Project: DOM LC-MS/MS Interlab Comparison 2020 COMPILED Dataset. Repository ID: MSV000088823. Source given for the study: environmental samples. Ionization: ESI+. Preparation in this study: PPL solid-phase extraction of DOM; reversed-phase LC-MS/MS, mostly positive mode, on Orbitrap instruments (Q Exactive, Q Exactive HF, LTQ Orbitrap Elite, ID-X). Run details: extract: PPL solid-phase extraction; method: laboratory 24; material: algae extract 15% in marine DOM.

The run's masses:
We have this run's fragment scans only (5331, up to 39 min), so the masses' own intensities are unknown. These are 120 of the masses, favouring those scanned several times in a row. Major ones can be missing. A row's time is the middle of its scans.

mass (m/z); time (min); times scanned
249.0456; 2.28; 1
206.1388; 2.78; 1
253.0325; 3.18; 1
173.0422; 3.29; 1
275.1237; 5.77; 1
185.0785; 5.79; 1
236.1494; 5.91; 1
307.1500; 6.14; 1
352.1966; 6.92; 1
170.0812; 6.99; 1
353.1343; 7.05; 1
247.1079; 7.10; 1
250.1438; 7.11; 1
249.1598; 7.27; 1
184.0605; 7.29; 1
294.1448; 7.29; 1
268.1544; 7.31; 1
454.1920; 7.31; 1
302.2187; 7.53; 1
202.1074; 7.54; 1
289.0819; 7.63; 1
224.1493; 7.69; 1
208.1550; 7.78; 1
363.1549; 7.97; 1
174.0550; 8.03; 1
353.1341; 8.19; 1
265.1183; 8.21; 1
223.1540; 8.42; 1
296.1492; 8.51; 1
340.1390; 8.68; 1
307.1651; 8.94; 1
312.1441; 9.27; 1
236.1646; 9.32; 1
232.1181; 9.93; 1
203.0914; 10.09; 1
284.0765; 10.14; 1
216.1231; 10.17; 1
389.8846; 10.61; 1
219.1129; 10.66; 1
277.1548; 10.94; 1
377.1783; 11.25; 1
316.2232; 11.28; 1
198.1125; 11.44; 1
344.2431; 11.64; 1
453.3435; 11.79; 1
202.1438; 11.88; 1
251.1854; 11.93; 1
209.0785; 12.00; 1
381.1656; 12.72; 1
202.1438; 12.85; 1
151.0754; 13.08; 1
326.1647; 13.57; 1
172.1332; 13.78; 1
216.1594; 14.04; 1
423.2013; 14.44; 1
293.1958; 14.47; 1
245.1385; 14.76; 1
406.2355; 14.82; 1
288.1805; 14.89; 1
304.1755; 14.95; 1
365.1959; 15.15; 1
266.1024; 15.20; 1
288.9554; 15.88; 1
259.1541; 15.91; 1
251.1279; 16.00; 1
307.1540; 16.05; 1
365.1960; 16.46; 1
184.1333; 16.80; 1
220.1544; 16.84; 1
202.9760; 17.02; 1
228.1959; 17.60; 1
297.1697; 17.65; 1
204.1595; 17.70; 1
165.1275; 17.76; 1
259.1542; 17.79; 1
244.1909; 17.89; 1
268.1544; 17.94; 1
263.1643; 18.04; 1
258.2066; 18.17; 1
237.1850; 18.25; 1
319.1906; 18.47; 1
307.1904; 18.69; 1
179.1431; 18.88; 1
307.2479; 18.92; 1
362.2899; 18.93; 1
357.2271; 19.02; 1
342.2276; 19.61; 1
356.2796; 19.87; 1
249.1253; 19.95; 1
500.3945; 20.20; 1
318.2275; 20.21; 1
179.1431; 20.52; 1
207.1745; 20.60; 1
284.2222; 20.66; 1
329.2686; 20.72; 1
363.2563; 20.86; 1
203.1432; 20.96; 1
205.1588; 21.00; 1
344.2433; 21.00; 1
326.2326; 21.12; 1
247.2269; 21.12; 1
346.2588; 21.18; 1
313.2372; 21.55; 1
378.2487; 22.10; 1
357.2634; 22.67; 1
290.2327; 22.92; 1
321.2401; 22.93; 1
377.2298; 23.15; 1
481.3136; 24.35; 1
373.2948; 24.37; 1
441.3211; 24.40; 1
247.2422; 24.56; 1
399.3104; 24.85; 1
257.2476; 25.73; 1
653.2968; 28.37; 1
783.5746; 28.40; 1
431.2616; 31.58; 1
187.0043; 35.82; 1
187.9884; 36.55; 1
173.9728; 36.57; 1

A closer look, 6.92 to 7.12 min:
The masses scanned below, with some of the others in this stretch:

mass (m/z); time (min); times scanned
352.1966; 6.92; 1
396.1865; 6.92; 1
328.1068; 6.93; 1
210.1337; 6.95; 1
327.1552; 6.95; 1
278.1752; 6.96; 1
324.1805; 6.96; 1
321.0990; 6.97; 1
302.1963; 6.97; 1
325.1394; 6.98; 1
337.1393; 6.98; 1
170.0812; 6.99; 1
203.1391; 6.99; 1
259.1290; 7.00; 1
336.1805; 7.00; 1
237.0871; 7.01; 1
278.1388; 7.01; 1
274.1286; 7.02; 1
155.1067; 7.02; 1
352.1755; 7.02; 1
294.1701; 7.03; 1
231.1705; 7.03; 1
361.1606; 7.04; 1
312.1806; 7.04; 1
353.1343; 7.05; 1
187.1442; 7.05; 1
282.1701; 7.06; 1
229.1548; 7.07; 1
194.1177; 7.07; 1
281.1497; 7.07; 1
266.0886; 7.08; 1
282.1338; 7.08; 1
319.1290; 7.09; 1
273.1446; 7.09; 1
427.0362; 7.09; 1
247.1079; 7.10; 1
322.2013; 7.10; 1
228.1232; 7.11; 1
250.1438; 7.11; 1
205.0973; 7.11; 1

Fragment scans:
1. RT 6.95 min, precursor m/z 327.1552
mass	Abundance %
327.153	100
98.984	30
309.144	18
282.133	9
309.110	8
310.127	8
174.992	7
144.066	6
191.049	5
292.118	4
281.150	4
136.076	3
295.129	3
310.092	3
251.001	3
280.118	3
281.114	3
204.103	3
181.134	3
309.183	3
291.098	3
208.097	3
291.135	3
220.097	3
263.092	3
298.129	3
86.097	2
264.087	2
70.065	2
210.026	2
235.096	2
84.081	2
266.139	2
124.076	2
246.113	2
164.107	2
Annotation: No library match. No confident formula. Precursor loses H2O to 309.144, H2O + NH3 to 292.118, CH3NO to 282.133, CH2O2 to 281.150. Fragments with one fitting formula: 164.107 C10H14NO+, 144.066 C6H10NO3+, 136.076 C8H10NO+, 124.076 C7H10NO+, 86.097 C5H12N+, 84.081 C5H10N+, 70.065 C4H8N+.

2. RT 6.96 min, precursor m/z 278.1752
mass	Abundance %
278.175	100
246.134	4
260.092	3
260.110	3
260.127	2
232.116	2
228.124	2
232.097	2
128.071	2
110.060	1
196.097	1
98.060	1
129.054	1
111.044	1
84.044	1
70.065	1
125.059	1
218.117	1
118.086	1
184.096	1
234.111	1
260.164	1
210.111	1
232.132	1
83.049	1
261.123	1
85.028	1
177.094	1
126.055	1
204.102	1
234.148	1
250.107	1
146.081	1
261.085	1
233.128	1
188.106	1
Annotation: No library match. No confident formula. Precursor loses H2O to 260.164, C2H6O to 232.132. Fragments with one fitting formula: 128.071 C6H10NO2+, 126.055 C6H8NO2+, 111.044 C6H7O2+, 110.060 C6H8NO+, 98.060 C5H8NO+, 85.028 C4H5O2+, 84.044 C4H6NO+, 83.049 C5H7O+, 70.065 C4H8N+. Commonly read as 84.044 (glutamate or glutamine fragment), 70.065 (proline immonium), though other structures fit.

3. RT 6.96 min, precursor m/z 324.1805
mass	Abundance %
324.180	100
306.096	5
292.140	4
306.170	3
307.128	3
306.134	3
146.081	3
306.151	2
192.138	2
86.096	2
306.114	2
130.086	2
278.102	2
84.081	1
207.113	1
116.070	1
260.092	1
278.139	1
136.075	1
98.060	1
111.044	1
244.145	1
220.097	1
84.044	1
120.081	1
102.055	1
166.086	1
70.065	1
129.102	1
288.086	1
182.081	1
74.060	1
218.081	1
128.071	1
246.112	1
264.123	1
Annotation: Best ion formula, uncertain: C17H26NO5+.
Peak assignments: 324.180 C17H26NO5+ precursor; 306.170 C17H24NO4+ loss of H2O; 278.139 C15H20NO4+ loss of C2H6O; 264.123 C14H18NO4+ loss of C3H8O; 246.112 C14H16NO3+; 220.097 C12H14NO3+; 192.138 C12H18NO+; 182.081 C9H12NO3+; 166.086 C9H12NO2+; 146.081 C6H12NO3+; 136.075 C8H10NO+; 130.086 C6H12NO2+; 128.071 C6H10NO2+; 120.081 C8H10N+; 116.070 C5H10NO2+; 111.044 C6H7O2+; 102.055 C4H8NO2+; 98.060 C5H8NO+; 86.096 C5H12N+; 84.081 C5H10N+; 84.044 C4H6NO+; 74.060 C3H8NO+; 70.065 C4H8N+

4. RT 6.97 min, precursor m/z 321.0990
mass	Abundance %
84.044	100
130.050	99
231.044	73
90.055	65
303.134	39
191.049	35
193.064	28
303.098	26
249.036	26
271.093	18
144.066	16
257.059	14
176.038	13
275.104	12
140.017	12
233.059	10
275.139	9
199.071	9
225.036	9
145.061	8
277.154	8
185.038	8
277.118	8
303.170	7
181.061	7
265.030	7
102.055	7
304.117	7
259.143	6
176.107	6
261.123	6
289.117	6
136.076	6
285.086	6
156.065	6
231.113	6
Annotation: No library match. No confident formula. Fragments with one fitting formula: 156.065 C7H10NO3+, 136.076 C8H10NO+, 130.050 C5H8NO3+, 102.055 C4H8NO2+, 90.055 C3H8NO2+, 84.044 C4H6NO+. Commonly read as 84.044 (glutamate or glutamine fragment), though other structures fit.

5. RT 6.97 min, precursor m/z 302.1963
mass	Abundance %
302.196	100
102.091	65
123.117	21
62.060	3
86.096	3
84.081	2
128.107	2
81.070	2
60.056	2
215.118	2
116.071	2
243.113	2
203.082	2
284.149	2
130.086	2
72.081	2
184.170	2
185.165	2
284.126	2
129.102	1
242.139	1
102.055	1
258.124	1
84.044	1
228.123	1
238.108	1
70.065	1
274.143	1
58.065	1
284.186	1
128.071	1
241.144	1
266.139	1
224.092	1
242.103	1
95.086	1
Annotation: Tentatively CC1(C)CC(OC(=O)CCC(=O)O)CC(C)(C)N1CCO (C15H27NO5, [M+H]+).
Peak assignments: 302.196 C15H28NO5+ precursor; 123.117 C9H15+; 102.091 C5H12NO+; 86.096 C5H12N+; 62.060 C2H8NO+
Ranked candidates for C15H27NO5 [M+H]+: CC1(C)CC(OC(=O)CCC(=O)O)CC(C)(C)N1CCO (0.67); other (0.33)

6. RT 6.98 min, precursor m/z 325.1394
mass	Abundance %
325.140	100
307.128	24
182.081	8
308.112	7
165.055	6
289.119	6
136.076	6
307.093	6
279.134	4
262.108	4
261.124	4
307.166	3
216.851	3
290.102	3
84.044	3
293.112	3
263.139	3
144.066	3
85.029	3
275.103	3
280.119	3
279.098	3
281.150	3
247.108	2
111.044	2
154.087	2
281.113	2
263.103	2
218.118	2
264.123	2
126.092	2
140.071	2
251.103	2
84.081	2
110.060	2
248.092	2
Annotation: Ion C15H21N2O6+, likely [M+H]+ of C15H20N2O6; structure open.
Peak assignments: 325.140 C15H21N2O6+ precursor; 290.102 C15H16NO5+ loss of H2O + NH3; 289.119 C15H17N2O4+ loss of 2 H2O; 281.150 C14H21N2O4+ loss of CO2; 281.113 C13H17N2O5+ loss of C2H4O; 280.119 C14H18NO5+ loss of CH3NO; 279.134 C14H19N2O4+ loss of CH2O2; 279.098 C13H15N2O5+ loss of C2H6O; 275.103 C14H15N2O4+; 264.123 C14H18NO4+ loss of CH3NO2; 263.139 C14H19N2O3+ loss of CH2O3; 263.103 C13H15N2O4+ loss of C2H6O2; 262.108 C14H16NO4+ loss of CH5NO2; 261.124 C14H17N2O3+ loss of CH2O2 + H2O; 251.103 C12H15N2O4+ loss of C3H6O2; 248.092 C13H14NO4+ loss of C2H7NO2; 247.108 C13H15N2O3+ loss of C2H6O3; 218.118 C13H16NO2+; 182.081 C9H12NO3+; 165.055 C9H9O3+; 154.087 C8H12NO2+; 144.066 C6H10NO3+; 140.071 C7H10NO2+; 136.076 C8H10NO+; 126.092 C7H12NO+; 111.044 C6H7O2+; 110.060 C6H8NO+; 85.029 C4H5O2+; 84.081 C5H10N+; 84.044 C4H6NO+

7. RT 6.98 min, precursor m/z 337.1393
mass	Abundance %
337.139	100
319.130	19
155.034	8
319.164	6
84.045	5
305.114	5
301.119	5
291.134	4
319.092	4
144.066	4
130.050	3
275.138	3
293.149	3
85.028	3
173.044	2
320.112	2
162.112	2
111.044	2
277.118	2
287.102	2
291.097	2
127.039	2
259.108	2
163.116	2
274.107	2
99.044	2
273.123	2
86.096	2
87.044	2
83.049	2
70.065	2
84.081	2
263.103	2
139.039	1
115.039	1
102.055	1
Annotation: Ion C16H21N2O6+, likely [M+H]+ of C16H20N2O6; structure open.
Peak assignments: 337.139 C16H21N2O6+ precursor; 319.130 C16H19N2O5+ loss of H2O; 305.114 C15H17N2O5+ loss of CH4O; 301.119 C16H17N2O4+ loss of 2 H2O; 293.149 C15H21N2O4+ loss of CO2; 291.134 C15H19N2O4+ loss of CH2O2; 291.097 C14H15N2O5+ loss of C2H6O; 273.123 C15H17N2O3+ loss of CH2O2 + H2O; 263.103 C13H15N2O4+ loss of C3H6O2; 259.108 C14H15N2O3+ loss of C2H6O3; 173.044 C7H9O5+; 162.112 C7H16NO3+; 155.034 C7H7O4+; 144.066 C6H10NO3+; 139.039 C7H7O3+; 130.050 C5H8NO3+; 127.039 C6H7O3+; 115.039 C5H7O3+; 111.044 C6H7O2+; 102.055 C4H8NO2+; 99.044 C5H7O2+; 87.044 C4H7O2+; 86.096 C5H12N+; 85.028 C4H5O2+; 84.081 C5H10N+; 84.045 C4H6NO+; 83.049 C5H7O+; 70.065 C4H8N+

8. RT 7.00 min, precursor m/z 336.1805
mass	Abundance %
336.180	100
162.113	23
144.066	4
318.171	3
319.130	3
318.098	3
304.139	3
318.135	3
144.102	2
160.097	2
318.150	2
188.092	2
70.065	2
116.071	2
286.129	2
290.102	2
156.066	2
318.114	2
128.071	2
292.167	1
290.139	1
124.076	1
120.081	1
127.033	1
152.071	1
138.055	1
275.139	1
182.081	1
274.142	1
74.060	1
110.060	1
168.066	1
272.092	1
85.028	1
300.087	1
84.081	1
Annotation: Ion C18H26NO5+, likely [M+H]+ of C18H25NO5; structure open.
Peak assignments: 336.180 C18H26NO5+ precursor; 318.171 C18H24NO4+ loss of H2O; 290.139 C16H20NO4+ loss of C2H6O; 188.092 C8H14NO4+; 182.081 C9H12NO3+; 168.066 C8H10NO3+; 162.113 C7H16NO3+; 160.097 C7H14NO3+; 156.066 C7H10NO3+; 152.071 C8H10NO2+; 144.102 C7H14NO2+; 144.066 C6H10NO3+; 138.055 C7H8NO2+; 128.071 C6H10NO2+; 124.076 C7H10NO+; 120.081 C8H10N+; 116.071 C5H10NO2+; 110.060 C6H8NO+; 85.028 C4H5O2+; 84.081 C5H10N+; 74.060 C3H8NO+; 70.065 C4H8N+

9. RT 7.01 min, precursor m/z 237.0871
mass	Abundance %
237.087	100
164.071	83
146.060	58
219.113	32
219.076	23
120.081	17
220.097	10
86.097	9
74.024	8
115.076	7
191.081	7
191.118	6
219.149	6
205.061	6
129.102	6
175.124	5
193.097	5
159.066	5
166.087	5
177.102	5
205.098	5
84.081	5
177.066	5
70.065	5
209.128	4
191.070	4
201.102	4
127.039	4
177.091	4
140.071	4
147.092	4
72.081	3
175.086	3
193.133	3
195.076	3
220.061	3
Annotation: Ion C11H13N2O4+, likely [M+H]+ of C11H12N2O4; structure open.
Peak assignments: 237.087 C11H13N2O4+ precursor; 219.076 C11H11N2O3+ loss of H2O; 205.061 C10H9N2O3+ loss of CH4O; 193.097 C10H13N2O2+ loss of CO2; 191.081 C10H11N2O2+ loss of CH2O2; 177.066 C9H9N2O2+ loss of C2H4O2; 175.086 C10H11N2O+ loss of CH2O3; 166.087 C9H12NO2+ loss of C2HNO2; 164.071 C9H10NO2+ loss of C2H3NO2; 159.066 C7H11O4+ loss of C4H2N2; 147.092 C9H11N2+ loss of C2H2O4; 146.060 C9H8NO+ loss of C2H5NO3; 140.071 C7H10NO2+ loss of C4H3NO2; 127.039 C6H7O3+; 120.081 C8H10N+; 84.081 C5H10N+; 74.024 C2H4NO2+; 70.065 C4H8N+

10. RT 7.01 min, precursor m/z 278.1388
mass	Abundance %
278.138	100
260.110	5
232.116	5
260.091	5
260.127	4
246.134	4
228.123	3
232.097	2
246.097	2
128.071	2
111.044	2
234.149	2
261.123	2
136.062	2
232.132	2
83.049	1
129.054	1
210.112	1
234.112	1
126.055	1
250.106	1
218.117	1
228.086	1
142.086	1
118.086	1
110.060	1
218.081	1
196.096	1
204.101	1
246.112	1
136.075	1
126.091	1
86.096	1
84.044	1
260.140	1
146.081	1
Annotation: Best ion formula, uncertain: C15H20NO4+.
Peak assignments: 278.138 C15H20NO4+ precursor; 246.112 C14H16NO3+ loss of CH4O; 234.149 C14H20NO2+ loss of CO2; 234.112 C13H16NO3+ loss of C2H4O; 232.097 C13H14NO3+ loss of C2H6O; 228.123 C11H18NO4+ loss of C4H2; 218.117 C13H16NO2+ loss of C2H4O2; 218.081 C12H12NO3+ loss of C3H8O; 210.112 C11H16NO3+ loss of C4H4O; 204.101 C12H14NO2+ loss of C3H6O2; 196.096 C10H14NO3+ loss of C5H6O; 146.081 C6H12NO3+; 142.086 C7H12NO2+; 136.075 C8H10NO+; 136.062 C4H10NO4+; 129.054 C6H9O3+; 128.071 C6H10NO2+; 126.091 C7H12NO+; 126.055 C6H8NO2+; 118.086 C5H12NO2+; 111.044 C6H7O2+; 110.060 C6H8NO+; 86.096 C5H12N+; 84.044 C4H6NO+; 83.049 C5H7O+

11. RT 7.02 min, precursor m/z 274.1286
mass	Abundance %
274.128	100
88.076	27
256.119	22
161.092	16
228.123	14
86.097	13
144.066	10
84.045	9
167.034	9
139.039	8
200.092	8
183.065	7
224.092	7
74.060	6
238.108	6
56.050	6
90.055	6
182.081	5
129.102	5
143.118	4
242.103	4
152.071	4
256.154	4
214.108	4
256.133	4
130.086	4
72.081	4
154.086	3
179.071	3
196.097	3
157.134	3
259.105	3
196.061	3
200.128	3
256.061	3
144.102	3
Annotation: Ion C12H20NO6+, likely [M+H]+ of C12H19NO6; structure open.
Peak assignments: 274.128 C12H20NO6+ precursor; 259.105 C11H17NO6+•; 256.119 C12H18NO5+ loss of H2O; 242.103 C11H16NO5+ loss of CH4O; 238.108 C12H16NO4+ loss of 2 H2O; 228.123 C11H18NO4+ loss of CH2O2; 224.092 C11H14NO4+; 214.108 C10H16NO4+ loss of C2H4O2; 200.128 C10H18NO3+ loss of C2H2O3; 200.092 C9H14NO4+ loss of C3H6O2; 196.097 C10H14NO3+ loss of C2H6O3; 196.061 C9H10NO4+; 183.065 C9H11O4+ loss of C3H9NO2; 182.081 C9H12NO3+ loss of C3H8O3; 179.071 C10H11O3+; 154.086 C8H12NO2+; 152.071 C8H10NO2+; 144.102 C7H14NO2+; 144.066 C6H10NO3+; 139.039 C7H7O3+; 130.086 C6H12NO2+; 90.055 C3H8NO2+; 88.076 C4H10NO+; 86.097 C5H12N+; 84.045 C4H6NO+; 74.060 C3H8NO+; 72.081 C4H10N+; 56.050 C3H6N+

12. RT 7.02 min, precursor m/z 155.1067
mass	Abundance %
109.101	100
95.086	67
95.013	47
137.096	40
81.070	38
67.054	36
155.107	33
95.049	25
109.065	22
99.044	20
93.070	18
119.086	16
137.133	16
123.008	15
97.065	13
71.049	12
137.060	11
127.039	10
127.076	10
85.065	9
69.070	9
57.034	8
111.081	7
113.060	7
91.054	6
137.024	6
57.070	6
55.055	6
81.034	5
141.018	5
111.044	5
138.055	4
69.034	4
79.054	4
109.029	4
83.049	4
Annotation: Ion C9H15O2+, likely [M+H]+ of C9H14O2; structure open.
Peak assignments: 155.107 C9H15O2+ precursor; 137.096 C9H13O+ loss of H2O; 127.076 C7H11O2+ loss of C2H4; 119.086 C9H11+ loss of 2 H2O; 113.060 C6H9O2+ loss of C3H6; 111.081 C7H11O+ loss of C2H4O; 111.044 C6H7O2+ loss of C3H8; 109.101 C8H13+ loss of CH2O2; 109.065 C7H9O+ loss of C2H6O; 99.044 C5H7O2+ loss of C4H8; 97.065 C6H9O+ loss of C3H6O; 95.086 C7H11+ loss of C2H4O2; 95.049 C6H7O+ loss of C3H8O; 93.070 C7H9+ loss of C2H6O2; 91.054 C7H7+; 85.065 C5H9O+ loss of C4H6O; 81.070 C6H9+ loss of C3H6O2; 81.034 C5H5O+ loss of C4H10O; 71.049 C4H7O+ loss of C5H8O; 69.070 C5H9+ loss of C4H6O2; 69.034 C4H5O+ loss of C5H10O; 67.054 C5H7+ loss of C4H8O2; 57.070 C4H9+ loss of C5H6O2; 57.034 C3H5O+ loss of C6H10O; 55.055 C4H7+

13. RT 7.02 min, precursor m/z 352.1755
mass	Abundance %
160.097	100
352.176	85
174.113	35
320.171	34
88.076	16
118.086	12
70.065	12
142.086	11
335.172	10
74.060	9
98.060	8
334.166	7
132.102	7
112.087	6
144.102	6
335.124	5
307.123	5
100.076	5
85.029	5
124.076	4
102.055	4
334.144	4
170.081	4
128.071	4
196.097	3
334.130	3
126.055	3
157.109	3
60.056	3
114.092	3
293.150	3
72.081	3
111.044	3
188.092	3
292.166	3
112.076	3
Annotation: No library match. No confident formula. Fragments with one fitting formula: 174.113 C8H16NO3+, 160.097 C7H14NO3+, 144.102 C7H14NO2+, 142.086 C7H12NO2+, 132.102 C6H14NO2+, 118.086 C5H12NO2+, 112.087 C5H10N3+, 98.060 C5H8NO+, 88.076 C4H10NO+, 74.060 C3H8NO+, 70.065 C4H8N+.

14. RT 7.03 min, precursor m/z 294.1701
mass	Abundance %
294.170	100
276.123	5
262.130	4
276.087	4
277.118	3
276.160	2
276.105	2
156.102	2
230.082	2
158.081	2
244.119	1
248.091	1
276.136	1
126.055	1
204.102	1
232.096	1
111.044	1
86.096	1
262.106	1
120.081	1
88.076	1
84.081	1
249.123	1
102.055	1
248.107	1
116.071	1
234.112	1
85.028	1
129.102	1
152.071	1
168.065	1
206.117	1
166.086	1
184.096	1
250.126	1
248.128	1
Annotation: Best ion formula, uncertain: C16H24NO4+. Another ion of the same compound would help confirm this.
Peak assignments: 294.170 C16H24NO4+ precursor; 276.160 C16H22NO3+ loss of H2O; 276.136 C16H20O4+•; 248.128 C14H18NO3+ loss of C2H6O; 234.112 C13H16NO3+ loss of C3H8O; 206.117 C12H16NO2+ loss of C4H8O2; 204.102 C12H14NO2+ loss of C4H10O2; 184.096 C9H14NO3+; 168.065 C8H10NO3+; 166.086 C9H12NO2+; 158.081 C7H12NO3+; 156.102 C8H14NO2+; 152.071 C8H10NO2+; 126.055 C6H8NO2+; 120.081 C8H10N+; 116.071 C5H10NO2+; 111.044 C6H7O2+; 102.055 C4H8NO2+; 88.076 C4H10NO+; 86.096 C5H12N+; 85.028 C4H5O2+; 84.081 C5H10N+

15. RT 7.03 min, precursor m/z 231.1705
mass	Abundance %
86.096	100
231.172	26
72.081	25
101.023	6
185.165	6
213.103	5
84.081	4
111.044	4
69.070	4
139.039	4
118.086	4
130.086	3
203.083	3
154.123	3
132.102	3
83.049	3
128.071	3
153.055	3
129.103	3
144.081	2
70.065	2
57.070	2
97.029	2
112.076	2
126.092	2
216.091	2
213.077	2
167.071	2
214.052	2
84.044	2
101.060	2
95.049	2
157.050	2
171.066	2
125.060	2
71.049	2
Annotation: [M+H]+ of C11H22N2O3; a weak lead is H-Ile-Val-OH, CCC(C)C(N)C(=O)NC(C(=O)O)C(C)C or something close to it. Likely class: Carboxylic acids and derivatives.
Peak assignments: 231.172 C11H23N2O3+ precursor; 185.165 C10H21N2O+ loss of CH2O2; 111.044 C6H7O2+; 101.023 C4H5O3+; 86.096 C5H12N+; 84.081 C5H10N+; 72.081 C4H10N+; 69.070 C5H9+
Ranked candidates for C11H22N2O3 [M+H]+: H-Ile-Val-OH, CCC(C)C(N)C(=O)NC(C(=O)O)C(C)C (0.49); Leucylvaline, CC(C)CC(N)C(=O)NC(C(=O)O)C(C)C (0.06); other (0.45)

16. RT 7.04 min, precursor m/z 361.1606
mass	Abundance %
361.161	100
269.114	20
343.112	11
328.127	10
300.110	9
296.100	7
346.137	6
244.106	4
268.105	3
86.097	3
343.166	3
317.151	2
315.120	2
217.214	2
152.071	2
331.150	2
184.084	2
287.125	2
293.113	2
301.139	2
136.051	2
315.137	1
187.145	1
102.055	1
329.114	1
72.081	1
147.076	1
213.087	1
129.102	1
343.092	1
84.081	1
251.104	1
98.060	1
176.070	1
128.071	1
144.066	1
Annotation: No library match. No confident formula. Precursor loses C2H6O to 315.120. Fragments with one fitting formula: 152.071 C8H10NO2+, 147.076 C5H11N2O3+, 144.066 C6H10NO3+, 129.102 C6H13N2O+, 128.071 C6H10NO2+, 102.055 C4H8NO2+, 98.060 C5H8NO+, 86.097 C5H12N+, 84.081 C5H10N+, 72.081 C4H10N+.

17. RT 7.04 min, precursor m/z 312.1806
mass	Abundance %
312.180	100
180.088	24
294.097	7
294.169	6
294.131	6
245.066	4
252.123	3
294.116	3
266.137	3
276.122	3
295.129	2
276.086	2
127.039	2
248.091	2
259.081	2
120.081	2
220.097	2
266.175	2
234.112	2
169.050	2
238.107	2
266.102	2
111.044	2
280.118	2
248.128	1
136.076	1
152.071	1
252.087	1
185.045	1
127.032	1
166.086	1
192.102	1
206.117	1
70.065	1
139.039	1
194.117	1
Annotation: Best ion formula, uncertain: C16H26NO5+.

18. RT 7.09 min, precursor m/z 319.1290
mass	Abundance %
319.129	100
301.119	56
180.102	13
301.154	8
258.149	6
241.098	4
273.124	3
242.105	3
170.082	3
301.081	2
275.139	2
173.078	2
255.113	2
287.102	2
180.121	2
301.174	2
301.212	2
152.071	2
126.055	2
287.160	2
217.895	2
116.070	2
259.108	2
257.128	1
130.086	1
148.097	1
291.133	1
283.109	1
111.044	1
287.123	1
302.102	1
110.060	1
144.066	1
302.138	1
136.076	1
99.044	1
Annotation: Ion formula C16H19N2O5+; adduct and structure open.
Peak assignments: 319.129 C16H19N2O5+ precursor; 301.119 C16H17N2O4+ loss of H2O; 275.139 C15H19N2O3+ loss of CO2; 273.124 C15H17N2O3+ loss of CH2O2; 241.098 C14H13N2O2+ loss of C2H6O3; 180.102 C10H14NO2+; 170.082 C8H12NO3+

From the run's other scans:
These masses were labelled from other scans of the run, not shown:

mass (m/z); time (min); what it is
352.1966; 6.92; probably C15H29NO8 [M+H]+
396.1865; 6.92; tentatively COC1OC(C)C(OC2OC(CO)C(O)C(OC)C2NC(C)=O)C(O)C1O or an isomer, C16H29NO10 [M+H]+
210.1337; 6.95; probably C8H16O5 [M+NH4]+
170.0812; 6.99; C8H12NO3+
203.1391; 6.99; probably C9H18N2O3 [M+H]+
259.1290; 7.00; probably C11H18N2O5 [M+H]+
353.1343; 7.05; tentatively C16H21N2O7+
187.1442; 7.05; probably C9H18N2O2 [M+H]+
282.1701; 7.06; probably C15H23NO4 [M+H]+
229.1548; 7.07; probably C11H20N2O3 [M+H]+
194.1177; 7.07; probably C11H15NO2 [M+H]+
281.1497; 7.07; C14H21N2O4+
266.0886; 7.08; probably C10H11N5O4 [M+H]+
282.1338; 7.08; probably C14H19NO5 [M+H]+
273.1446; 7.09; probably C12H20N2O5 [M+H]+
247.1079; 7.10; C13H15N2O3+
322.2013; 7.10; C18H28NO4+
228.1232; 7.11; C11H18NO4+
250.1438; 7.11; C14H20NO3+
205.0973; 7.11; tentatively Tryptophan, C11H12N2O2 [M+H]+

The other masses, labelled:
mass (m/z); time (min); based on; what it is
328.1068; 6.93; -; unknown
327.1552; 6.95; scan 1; unknown
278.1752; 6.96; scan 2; unknown
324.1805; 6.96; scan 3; tentatively C17H26NO5+
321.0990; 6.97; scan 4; unknown
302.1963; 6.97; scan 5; tentatively CC1(C)CC(OC(=O)CCC(=O)O)CC(C)(C)N1CCO, C15H27NO5 [M+H]+, usually a lab contaminant
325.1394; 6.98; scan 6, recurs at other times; probably C15H20N2O6 [M+H]+ (perhaps background, or a peak's tail)
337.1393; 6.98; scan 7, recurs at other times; probably C16H20N2O6 [M+H]+ (perhaps background, or a peak's tail)
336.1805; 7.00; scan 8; probably C18H25NO5 [M+H]+
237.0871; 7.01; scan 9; probably C11H12N2O4 [M+H]+
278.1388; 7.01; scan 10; tentatively C15H20NO4+
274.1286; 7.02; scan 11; probably C12H19NO6 [M+H]+
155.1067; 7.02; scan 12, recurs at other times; probably C9H14O2 [M+H]+ (perhaps background, or a peak's tail)
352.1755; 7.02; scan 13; unknown
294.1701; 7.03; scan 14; tentatively C16H24NO4+
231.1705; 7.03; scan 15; tentatively H-Ile-Val-OH or an isomer, C11H22N2O3 [M+H]+
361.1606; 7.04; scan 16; unknown
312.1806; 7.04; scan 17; tentatively C16H26NO5+
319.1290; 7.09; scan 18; C16H19N2O5+
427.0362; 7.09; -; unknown